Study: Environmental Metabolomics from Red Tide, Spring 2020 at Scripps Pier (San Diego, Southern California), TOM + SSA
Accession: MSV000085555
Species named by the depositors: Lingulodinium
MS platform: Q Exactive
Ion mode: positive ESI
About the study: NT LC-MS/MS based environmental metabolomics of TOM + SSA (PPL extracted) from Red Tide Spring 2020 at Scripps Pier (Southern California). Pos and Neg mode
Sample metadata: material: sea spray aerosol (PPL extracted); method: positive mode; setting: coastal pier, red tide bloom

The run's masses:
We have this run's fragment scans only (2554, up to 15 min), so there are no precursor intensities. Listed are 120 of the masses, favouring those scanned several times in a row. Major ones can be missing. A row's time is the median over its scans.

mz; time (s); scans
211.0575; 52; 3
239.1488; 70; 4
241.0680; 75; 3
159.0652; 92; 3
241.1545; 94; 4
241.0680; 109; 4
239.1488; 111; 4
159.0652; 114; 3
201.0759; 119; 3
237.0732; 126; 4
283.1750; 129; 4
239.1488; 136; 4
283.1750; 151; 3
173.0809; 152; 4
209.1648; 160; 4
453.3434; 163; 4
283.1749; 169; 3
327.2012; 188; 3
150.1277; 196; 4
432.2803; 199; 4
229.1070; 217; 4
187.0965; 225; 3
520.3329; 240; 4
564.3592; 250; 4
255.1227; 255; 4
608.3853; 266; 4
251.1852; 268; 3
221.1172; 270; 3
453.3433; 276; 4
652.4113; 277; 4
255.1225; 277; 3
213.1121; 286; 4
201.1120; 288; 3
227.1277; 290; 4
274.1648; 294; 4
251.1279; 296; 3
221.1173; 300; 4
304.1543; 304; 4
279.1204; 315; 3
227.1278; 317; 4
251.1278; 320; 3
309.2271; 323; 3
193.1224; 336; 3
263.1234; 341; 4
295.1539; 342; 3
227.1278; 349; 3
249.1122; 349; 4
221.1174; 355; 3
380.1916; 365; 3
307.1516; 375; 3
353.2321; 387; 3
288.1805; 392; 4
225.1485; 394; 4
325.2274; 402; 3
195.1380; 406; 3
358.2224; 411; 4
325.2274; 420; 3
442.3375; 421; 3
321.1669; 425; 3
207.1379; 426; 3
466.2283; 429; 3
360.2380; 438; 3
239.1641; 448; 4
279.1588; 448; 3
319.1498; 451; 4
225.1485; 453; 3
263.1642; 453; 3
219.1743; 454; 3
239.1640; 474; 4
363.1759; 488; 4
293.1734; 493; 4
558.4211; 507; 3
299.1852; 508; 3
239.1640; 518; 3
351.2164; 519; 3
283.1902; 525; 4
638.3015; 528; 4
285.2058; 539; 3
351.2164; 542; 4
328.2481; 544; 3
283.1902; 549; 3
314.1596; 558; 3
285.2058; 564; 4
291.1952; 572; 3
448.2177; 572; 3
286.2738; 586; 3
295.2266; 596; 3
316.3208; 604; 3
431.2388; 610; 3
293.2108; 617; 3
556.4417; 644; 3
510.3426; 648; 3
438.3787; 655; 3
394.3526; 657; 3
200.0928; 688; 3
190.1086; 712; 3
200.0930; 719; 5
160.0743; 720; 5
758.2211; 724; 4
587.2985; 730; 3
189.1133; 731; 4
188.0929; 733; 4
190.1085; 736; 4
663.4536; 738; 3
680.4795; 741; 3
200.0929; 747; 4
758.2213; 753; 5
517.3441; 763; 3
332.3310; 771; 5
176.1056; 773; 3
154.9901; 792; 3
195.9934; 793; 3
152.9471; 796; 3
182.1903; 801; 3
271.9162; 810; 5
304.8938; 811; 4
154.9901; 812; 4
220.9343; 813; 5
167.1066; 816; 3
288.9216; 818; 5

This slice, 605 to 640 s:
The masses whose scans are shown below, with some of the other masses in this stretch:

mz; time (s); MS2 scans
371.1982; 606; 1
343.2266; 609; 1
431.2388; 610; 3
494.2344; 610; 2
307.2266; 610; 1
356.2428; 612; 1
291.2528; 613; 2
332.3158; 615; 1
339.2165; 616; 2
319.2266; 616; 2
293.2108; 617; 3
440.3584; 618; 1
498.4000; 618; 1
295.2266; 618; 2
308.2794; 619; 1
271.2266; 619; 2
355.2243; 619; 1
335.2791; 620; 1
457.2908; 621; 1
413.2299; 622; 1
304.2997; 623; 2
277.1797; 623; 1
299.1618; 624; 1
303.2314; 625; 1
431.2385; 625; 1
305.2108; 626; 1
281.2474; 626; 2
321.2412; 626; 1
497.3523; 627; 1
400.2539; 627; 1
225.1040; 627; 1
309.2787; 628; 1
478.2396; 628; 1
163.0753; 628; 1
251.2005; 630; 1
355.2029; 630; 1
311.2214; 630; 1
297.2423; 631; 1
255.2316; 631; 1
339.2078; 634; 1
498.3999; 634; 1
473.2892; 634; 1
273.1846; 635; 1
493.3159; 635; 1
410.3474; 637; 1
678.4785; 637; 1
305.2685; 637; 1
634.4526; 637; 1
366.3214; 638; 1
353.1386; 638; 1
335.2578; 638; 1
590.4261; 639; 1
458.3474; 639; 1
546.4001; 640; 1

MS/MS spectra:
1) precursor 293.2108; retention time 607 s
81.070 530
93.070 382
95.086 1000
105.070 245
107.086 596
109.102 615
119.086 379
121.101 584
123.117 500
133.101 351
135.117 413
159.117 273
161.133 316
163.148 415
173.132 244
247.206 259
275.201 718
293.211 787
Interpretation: The ion is C18H29O3+. Likely class: Fatty Acyls.
Annotated peaks:
  293.211 C18H29O3+ precursor
  275.201 C18H27O2+
  247.206 C17H27O+
  173.132 C13H17+
  163.148 C12H19+
  161.133 C12H17+
  159.117 C12H15+
  135.117 C10H15+
  123.117 C9H15+
  119.086 C9H11+
  109.102 C8H13+
  107.086 C8H11+
  105.070 C8H9+
  95.086 C7H11+
  93.070 C7H9+
  81.070 C6H9+

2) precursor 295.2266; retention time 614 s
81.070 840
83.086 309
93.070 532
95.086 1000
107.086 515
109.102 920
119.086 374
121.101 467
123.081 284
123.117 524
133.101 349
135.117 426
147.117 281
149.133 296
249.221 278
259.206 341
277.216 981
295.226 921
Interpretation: The ion is C18H31O3+.
Annotated peaks:
  295.226 C18H31O3+ precursor
  277.216 C18H29O2+
  259.206 C18H27O+
  249.221 C17H29O+
  149.133 C11H17+
  147.117 C11H15+
  135.117 C10H15+
  123.117 C9H15+
  119.086 C9H11+
  109.102 C8H13+
  107.086 C8H11+
  95.086 C7H11+
  93.070 C7H9+
  83.086 C6H11+
  81.070 C6H9+

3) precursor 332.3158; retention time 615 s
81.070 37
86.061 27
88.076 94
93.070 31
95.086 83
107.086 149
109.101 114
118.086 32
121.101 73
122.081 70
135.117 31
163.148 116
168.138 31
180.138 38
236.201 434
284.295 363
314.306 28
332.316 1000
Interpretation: Best ion formula, uncertain: C19H42NO3+. A better scan would help confirm this.
Annotated peaks:
  332.316 C19H42NO3+ precursor
  314.306 C19H40NO2+
  284.295 C18H38NO+
  168.138 C10H18NO+
  163.148 C12H19+
  135.117 C10H15+
  122.081 C4H12NO3+
  118.086 C5H12NO2+
  109.101 C8H13+
  107.086 C8H11+
  95.086 C7H11+
  93.070 C7H9+
  88.076 C4H10NO+
  86.061 C4H8NO+
  81.070 C6H9+

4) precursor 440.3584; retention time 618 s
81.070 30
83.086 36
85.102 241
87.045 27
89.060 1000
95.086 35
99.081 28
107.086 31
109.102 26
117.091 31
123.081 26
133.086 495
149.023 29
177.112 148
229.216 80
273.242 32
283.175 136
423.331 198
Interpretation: Ion C22H50NO7+, likely [M+NH4]+ of C22H46O7; structure open. Likely class: Organooxygen compounds.
Candidates for C22H46O7 [M+NH4]+, with the chance of each:
  CCCCCCCCCCOCCOCCOCCOCCOCCOCCO (0.45)
  CC(C)CCCCCCCOCCOCCOCCOCCOCCOCCO (0.06)
  something else (0.49)
Annotated peaks:
  423.331 C22H47O7+
  283.175 C12H27O7+
  229.216 C14H29O2+
  177.112 C8H17O4+
  89.060 C4H9O2+
  85.102 C6H13+

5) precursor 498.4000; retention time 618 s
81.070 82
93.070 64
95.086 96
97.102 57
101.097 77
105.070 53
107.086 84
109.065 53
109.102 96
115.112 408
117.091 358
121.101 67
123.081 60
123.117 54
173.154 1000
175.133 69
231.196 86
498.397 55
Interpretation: Ion C25H56NO8+, likely [M+NH4]+ of C25H52O8; structure open. Likely class: Organooxygen compounds.
Candidates for C25H52O8 [M+NH4]+, with the chance of each:
  CCCCOCC(C)OCC(C)OCC(C)OCC(C)OCC(C)OCC(C)OCC(C)O (0.30)
  CC(C)COC(C)COC(C)COC(C)COC(C)COC(C)COC(C)COC(C)CO (0.05)
  CCCCOC(C)COC(C)COC(C)COC(C)COC(C)COC(C)COC(C)CO (0.04)
  something else (0.61)
Annotated peaks:
  498.397 C25H56NO8+ precursor
  231.196 C13H27O3+
  175.133 C9H19O3+
  173.154 C10H21O2+
  123.117 C9H15+
  117.091 C6H13O2+
  115.112 C7H15O+
  109.102 C8H13+
  109.065 C7H9O+
  107.086 C8H11+
  105.070 C8H9+
  101.097 C6H13O+
  97.102 C7H13+
  95.086 C7H11+
  93.070 C7H9+
  81.070 C6H9+

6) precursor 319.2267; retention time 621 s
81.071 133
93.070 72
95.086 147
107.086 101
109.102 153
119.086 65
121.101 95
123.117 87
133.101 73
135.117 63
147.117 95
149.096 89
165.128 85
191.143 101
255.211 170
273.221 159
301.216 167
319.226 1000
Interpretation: The ion is C20H31O3+. Likely class: Prenol lipids.
Annotated peaks:
  319.226 C20H31O3+ precursor
  301.216 C20H29O2+
  273.221 C19H29O+
  255.211 C19H27+
  191.143 C13H19O+
  165.128 C11H17O+
  147.117 C11H15+
  135.117 C10H15+
  123.117 C9H15+
  119.086 C9H11+
  109.102 C8H13+
  107.086 C8H11+
  95.086 C7H11+
  93.070 C7H9+
  81.071 C6H9+

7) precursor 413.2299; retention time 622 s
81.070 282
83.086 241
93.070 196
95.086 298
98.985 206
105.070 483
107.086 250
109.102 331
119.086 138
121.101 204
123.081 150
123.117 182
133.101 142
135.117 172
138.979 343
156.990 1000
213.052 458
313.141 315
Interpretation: Best ion formula, uncertain: C18H38O8P+.
Annotated peaks:
  313.141 C12H26O7P+
  213.052 C6H14O6P+
  156.990 C2H6O6P+
  138.979 C2H4O5P+
  135.117 C10H15+
  123.117 C9H15+
  119.086 C9H11+
  109.102 C8H13+
  107.086 C8H11+
  105.070 C8H9+
  98.985 H4O4P+
  95.086 C7H11+
  93.070 C7H9+
  83.086 C6H11+
  81.070 C6H9+

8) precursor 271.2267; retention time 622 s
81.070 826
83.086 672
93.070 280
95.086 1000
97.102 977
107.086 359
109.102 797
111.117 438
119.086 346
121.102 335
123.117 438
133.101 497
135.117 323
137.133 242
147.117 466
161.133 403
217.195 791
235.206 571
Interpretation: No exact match. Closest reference: 12-Hydroxy lauric acid, O=C(O)CCCCCCCCCCCO ([M+H]+ 217.1798), shifted by +54.0470 (+C4H6). Formula C16H30O3, [M+H]+. The link is tentative.
Annotated peaks:
  235.206 C16H27O+
  217.195 C16H25+
  147.117 C11H15+
  137.133 C10H17+
  135.117 C10H15+
  123.117 C9H15+
  111.117 C8H15+
  109.102 C8H13+
  107.086 C8H11+
  97.102 C7H13+
  95.086 C7H11+
  93.070 C7H9+
  83.086 C6H11+
  81.070 C6H9+

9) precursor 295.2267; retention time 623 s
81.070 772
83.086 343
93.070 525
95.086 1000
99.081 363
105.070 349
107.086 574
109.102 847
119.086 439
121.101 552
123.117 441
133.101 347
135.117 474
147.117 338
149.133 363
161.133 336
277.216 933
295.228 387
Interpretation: The ion is C18H31O3+.
Annotated peaks:
  295.228 C18H31O3+ precursor
  277.216 C18H29O2+
  161.133 C12H17+
  149.133 C11H17+
  147.117 C11H15+
  135.117 C10H15+
  123.117 C9H15+
  119.086 C9H11+
  109.102 C8H13+
  107.086 C8H11+
  105.070 C8H9+
  99.081 C6H11O+
  95.086 C7H11+
  93.070 C7H9+
  83.086 C6H11+
  81.070 C6H9+

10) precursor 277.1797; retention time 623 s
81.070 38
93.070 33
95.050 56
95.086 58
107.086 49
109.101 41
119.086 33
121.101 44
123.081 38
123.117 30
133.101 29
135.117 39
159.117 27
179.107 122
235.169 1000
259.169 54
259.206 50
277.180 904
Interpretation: The ion is C17H25O3+.
Annotated peaks:
  277.180 C17H25O3+ precursor
  259.169 C17H23O2+
  235.169 C15H23O2+
  179.107 C11H15O2+
  109.101 C8H13+
  107.086 C8H11+
  95.086 C7H11+
  95.050 C6H7O+

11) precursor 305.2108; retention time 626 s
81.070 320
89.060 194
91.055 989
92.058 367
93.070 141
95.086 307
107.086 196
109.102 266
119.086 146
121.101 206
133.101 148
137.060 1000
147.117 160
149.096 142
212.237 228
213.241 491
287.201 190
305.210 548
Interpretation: Ion C19H29O3+, likely [M+H]+ of C19H28O3; structure open.
Annotated peaks:
  305.210 C19H29O3+ precursor
  287.201 C19H27O2+
  147.117 C11H15+
  137.060 C8H9O2+
  119.086 C9H11+
  109.102 C8H13+
  107.086 C8H11+
  95.086 C7H11+
  93.070 C7H9+
  91.055 C7H7+
  81.070 C6H9+

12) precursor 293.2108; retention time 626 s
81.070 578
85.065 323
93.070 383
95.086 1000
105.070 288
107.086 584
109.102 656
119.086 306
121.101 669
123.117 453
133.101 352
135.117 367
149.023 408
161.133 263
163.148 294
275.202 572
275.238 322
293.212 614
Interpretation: The ion is C18H29O3+.
Annotated peaks:
  293.212 C18H29O3+ precursor
  275.202 C18H27O2+
  163.148 C12H19+
  161.133 C12H17+
  135.117 C10H15+
  123.117 C9H15+
  119.086 C9H11+
  109.102 C8H13+
  107.086 C8H11+
  105.070 C8H9+
  95.086 C7H11+
  93.070 C7H9+
  85.065 C5H9O+
  81.070 C6H9+

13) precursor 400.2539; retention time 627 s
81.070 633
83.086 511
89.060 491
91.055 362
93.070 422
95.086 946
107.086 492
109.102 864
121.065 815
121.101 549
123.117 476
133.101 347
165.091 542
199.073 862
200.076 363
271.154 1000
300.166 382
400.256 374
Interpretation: The ion is C18H40O7P+. The selected precursor is its M+1 isotope peak.

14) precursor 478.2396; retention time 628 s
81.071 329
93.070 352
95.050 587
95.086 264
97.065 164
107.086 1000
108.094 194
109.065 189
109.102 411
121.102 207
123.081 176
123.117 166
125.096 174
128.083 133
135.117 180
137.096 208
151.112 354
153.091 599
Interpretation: Tentative formulas, best first: C20H36N3O10+ 0.37. Low-mass fragments fit 151.112 C10H15O+, 137.096 C9H13O+, 135.117 C10H15+, 125.096 C8H13O+, 123.117 C9H15+, 109.102 C8H13+, 109.065 C7H9O+, 107.086 C8H11+, 97.065 C6H9O+, 95.086 C7H11+, 95.050 C6H7O+, 93.070 C7H9+, 81.071 C6H9+.

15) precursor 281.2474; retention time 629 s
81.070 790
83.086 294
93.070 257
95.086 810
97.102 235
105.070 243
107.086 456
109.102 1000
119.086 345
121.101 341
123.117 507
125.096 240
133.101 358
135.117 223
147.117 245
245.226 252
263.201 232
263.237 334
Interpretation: The ion is C18H33O2+. Likely class: Fatty Acyls.
Annotated peaks:
  263.237 C18H31O+
  245.226 C18H29+
  147.117 C11H15+
  135.117 C10H15+
  125.096 C8H13O+
  123.117 C9H15+
  119.086 C9H11+
  109.102 C8H13+
  107.086 C8H11+
  105.070 C8H9+
  97.102 C7H13+
  95.086 C7H11+
  93.070 C7H9+
  83.086 C6H11+
  81.070 C6H9+

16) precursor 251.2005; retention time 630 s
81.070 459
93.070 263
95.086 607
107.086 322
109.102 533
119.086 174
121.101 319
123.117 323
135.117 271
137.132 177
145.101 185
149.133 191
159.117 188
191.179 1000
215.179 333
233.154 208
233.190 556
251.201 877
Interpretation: Ion C16H27O2+, likely [M+H]+ of C16H26O2; structure open.
Candidates for C16H26O2 [M+H]+, with the chance of each:
  Sclareolide, CC1(C)CCCC2(C)C1CCC1(C)OC(=O)CC12 (0.23)
  something else (0.77)
Annotated peaks:
  251.201 C16H27O2+ precursor
  233.190 C16H25O+
  215.179 C16H23+
  191.179 C14H23+
  149.133 C11H17+
  137.132 C10H17+
  135.117 C10H15+
  123.117 C9H15+
  119.086 C9H11+
  109.102 C8H13+
  107.086 C8H11+
  95.086 C7H11+
  93.070 C7H9+
  81.070 C6H9+

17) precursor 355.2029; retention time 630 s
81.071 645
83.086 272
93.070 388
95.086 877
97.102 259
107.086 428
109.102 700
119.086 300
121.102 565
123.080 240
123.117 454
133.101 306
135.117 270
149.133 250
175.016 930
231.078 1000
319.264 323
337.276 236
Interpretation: Tentative formulas, best first: C19H32O4P+ 0.20. Low-mass fragments fit 149.133 C11H17+, 135.117 C10H15+, 123.117 C9H15+, 119.086 C9H11+, 109.102 C8H13+, 107.086 C8H11+, 97.102 C7H13+, 95.086 C7H11+, 93.070 C7H9+, 83.086 C6H11+, 81.071 C6H9+.

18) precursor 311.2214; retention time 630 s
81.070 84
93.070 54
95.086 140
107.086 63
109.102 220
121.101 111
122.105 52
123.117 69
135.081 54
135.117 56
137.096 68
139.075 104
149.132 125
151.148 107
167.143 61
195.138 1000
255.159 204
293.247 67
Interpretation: Ion C18H31O4+, likely [M+H]+ of C18H30O4; structure open.
Annotated peaks:
  255.159 C14H23O4+
  195.138 C12H19O2+
  167.143 C11H19O+
  151.148 C11H19+
  149.132 C11H17+
  139.075 C8H11O2+
  137.096 C9H13O+
  135.117 C10H15+
  123.117 C9H15+
  109.102 C8H13+
  107.086 C8H11+
  95.086 C7H11+
  93.070 C7H9+
  81.070 C6H9+

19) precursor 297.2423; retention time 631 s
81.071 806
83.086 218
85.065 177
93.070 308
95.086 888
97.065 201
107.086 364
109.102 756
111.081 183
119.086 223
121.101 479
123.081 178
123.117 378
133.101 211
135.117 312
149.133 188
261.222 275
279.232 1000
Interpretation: The ion is C18H33O3+.
Annotated peaks:
  279.232 C18H31O2+
  261.222 C18H29O+
  149.133 C11H17+
  135.117 C10H15+
  123.117 C9H15+
  119.086 C9H11+
  111.081 C7H11O+
  109.102 C8H13+
  107.086 C8H11+
  97.065 C6H9O+
  95.086 C7H11+
  93.070 C7H9+
  85.065 C5H9O+
  83.086 C6H11+
  81.071 C6H9+

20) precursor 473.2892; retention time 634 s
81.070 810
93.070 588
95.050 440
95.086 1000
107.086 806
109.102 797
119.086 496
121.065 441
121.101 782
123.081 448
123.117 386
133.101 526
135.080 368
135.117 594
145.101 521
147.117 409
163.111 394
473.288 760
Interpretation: Best ion formula, uncertain: C28H41O6+. This spectrum alone may not be enough to confirm it.
Annotated peaks:
  473.288 C28H41O6+ precursor
  163.111 C11H15O+
  147.117 C11H15+
  145.101 C11H13+
  135.117 C10H15+
  123.117 C9H15+
  121.065 C8H9O+
  119.086 C9H11+
  109.102 C8H13+
  107.086 C8H11+
  95.086 C7H11+
  95.050 C6H7O+
  93.070 C7H9+
  81.070 C6H9+

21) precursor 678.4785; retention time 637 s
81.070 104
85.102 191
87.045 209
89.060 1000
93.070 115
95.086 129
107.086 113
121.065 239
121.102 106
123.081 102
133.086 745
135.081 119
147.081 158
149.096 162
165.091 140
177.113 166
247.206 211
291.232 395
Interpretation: Tentatively CCCCCCCCCc1ccc(OCCOCCOCCOCCOCCOCCOCCOCCOCCOCCO)cc1 or a related isomer (C35H64O11, [M+NH4]+).
Candidates for C35H64O11 [M+NH4]+, with the chance of each:
  CCCCCCCCCc1ccc(OCCOCCOCCOCCOCCOCCOCCOCCOCCOCCO)cc1 (0.17)
  CCCCCCC(C)(C)c1ccc(OCCOCCOCCOCCOCCOCCOCCOCCOCCOCCO)cc1 (0.14)
  CC(C)CC(C)CC(C)c1ccc(OCCOCCOCCOCCOCCOCCOCCOCCOCCOCCO)cc1 (0.06)
  something else (0.63)
Annotated peaks:
  291.232 C19H31O2+
  247.206 C17H27O+
  177.113 C8H17O4+
  165.091 C10H13O2+
  147.081 C10H11O+
  121.065 C8H9O+
  107.086 C8H11+
  95.086 C7H11+
  93.070 C7H9+
  89.060 C4H9O2+
  87.045 C4H7O2+
  85.102 C6H13+
  81.070 C6H9+

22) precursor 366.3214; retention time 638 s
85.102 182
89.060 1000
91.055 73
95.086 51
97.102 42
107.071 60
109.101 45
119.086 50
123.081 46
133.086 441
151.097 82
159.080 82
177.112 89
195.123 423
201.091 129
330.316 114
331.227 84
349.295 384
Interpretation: Tentatively 2-[2-[2-(2-undecoxyethoxy)ethoxy]ethoxy]ethanol, CCCCCCCCCCCOCCOCCOCCOCCO or a related isomer (C19H40O5, [M+NH4]+). Likely class: Organooxygen compounds.
Candidates for C19H40O5 [M+NH4]+, with the chance of each:
  2-[2-[2-(2-undecoxyethoxy)ethoxy]ethoxy]ethanol, CCCCCCCCCCCOCCOCCOCCOCCO (0.27)
  something else (0.73)
Annotated peaks:
  349.295 C19H41O5+
  195.123 C8H19O5+
  151.097 C6H15O4+
  119.086 C9H11+
  109.101 C8H13+
  107.071 C4H11O3+
  97.102 C7H13+
  95.086 C7H11+
  91.055 C7H7+
  85.102 C6H13+

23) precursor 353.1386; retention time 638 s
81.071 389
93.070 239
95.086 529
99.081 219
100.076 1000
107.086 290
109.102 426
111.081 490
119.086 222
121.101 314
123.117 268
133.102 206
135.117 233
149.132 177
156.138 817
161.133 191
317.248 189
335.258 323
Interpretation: Low-mass fragments fit 156.138 C9H18NO+, 149.132 C11H17+, 135.117 C10H15+, 123.117 C9H15+, 119.086 C9H11+, 111.081 C7H11O+, 109.102 C8H13+, 107.086 C8H11+, 100.076 C5H10NO+, 99.081 C6H11O+, 95.086 C7H11+, 93.070 C7H9+, 81.071 C6H9+.

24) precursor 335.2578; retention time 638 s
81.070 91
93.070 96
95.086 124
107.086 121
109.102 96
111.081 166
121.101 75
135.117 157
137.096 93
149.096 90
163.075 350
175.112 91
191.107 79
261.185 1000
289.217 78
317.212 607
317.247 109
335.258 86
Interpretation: The ion is C21H35O3+. A better scan would help confirm this.
Annotated peaks:
  335.258 C21H35O3+ precursor
  317.247 C21H33O2+
  289.217 C19H29O2+
  261.185 C17H25O2+
  191.107 C12H15O2+
  175.112 C12H15O+
  163.075 C10H11O2+
  137.096 C9H13O+
  135.117 C10H15+
  111.081 C7H11O+
  109.102 C8H13+
  107.086 C8H11+
  95.086 C7H11+
  93.070 C7H9+
  81.070 C6H9+

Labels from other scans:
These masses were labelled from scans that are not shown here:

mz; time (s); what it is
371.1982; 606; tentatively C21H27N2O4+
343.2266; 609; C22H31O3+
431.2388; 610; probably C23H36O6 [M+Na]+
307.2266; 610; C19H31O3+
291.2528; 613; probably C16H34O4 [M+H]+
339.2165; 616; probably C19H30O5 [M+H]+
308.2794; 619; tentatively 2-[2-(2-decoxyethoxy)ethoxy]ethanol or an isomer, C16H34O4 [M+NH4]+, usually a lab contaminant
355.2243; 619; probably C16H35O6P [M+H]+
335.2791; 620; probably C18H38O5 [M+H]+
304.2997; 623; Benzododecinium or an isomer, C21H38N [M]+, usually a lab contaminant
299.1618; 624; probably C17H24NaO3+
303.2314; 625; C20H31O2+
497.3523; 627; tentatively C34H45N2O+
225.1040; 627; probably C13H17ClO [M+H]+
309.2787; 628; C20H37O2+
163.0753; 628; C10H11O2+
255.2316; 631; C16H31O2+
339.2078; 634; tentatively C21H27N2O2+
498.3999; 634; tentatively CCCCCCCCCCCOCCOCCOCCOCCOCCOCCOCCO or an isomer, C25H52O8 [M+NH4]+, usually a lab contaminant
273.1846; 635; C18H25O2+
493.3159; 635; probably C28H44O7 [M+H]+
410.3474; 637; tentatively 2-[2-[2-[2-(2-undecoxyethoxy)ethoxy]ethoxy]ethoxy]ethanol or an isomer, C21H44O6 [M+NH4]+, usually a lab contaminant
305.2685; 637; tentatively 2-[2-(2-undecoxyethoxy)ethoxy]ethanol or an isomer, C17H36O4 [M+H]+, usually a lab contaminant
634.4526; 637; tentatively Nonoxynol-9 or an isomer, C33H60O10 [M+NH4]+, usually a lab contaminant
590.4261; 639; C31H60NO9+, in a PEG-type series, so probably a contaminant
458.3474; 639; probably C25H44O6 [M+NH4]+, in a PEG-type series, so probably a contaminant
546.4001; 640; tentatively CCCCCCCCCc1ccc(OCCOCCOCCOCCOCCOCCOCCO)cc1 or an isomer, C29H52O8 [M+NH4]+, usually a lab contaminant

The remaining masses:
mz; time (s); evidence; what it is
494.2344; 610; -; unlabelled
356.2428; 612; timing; probably [M+NH4]+ of the molecule that gives 339.2165 (C19H30O5)
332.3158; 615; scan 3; tentatively C19H42NO3+
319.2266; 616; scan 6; C20H31O3+
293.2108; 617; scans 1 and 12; C18H29O3+
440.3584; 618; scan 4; probably C22H46O7 [M+NH4]+
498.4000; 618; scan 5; probably C25H52O8 [M+NH4]+
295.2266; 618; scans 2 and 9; C18H31O3+
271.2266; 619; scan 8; probably C16H30O3 [M+H]+
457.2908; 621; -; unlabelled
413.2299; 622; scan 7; tentatively C18H38O8P+
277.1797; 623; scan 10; C17H25O3+
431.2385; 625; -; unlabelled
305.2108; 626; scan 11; probably C19H28O3 [M+H]+
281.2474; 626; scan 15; C18H33O2+
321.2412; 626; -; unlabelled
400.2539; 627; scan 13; perhaps an isotope peak of C18H40O7P+
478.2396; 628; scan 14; unlabelled
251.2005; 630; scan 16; probably C16H26O2 [M+H]+
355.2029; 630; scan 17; unlabelled
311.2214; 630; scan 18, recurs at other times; probably C18H30O4 [M+H]+ (perhaps background, or a peak's tail)
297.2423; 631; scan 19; C18H33O3+
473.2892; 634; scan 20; tentatively C28H41O6+
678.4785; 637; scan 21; tentatively CCCCCCCCCc1ccc(OCCOCCOCCOCCOCCOCCOCCOCCOCCOCCO)cc1 or an isomer, C35H64O11 [M+NH4]+, usually a lab contaminant
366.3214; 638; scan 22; tentatively 2-[2-[2-(2-undecoxyethoxy)ethoxy]ethoxy]ethanol or an isomer, C19H40O5 [M+NH4]+, usually a lab contaminant
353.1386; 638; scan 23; unlabelled
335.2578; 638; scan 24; probably C21H35O3+

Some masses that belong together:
- At 616 s, 2 masses probably come from one molecule, C19H30O5: 339.2165 [M+H]+ and 356.2428 [M+NH4]+.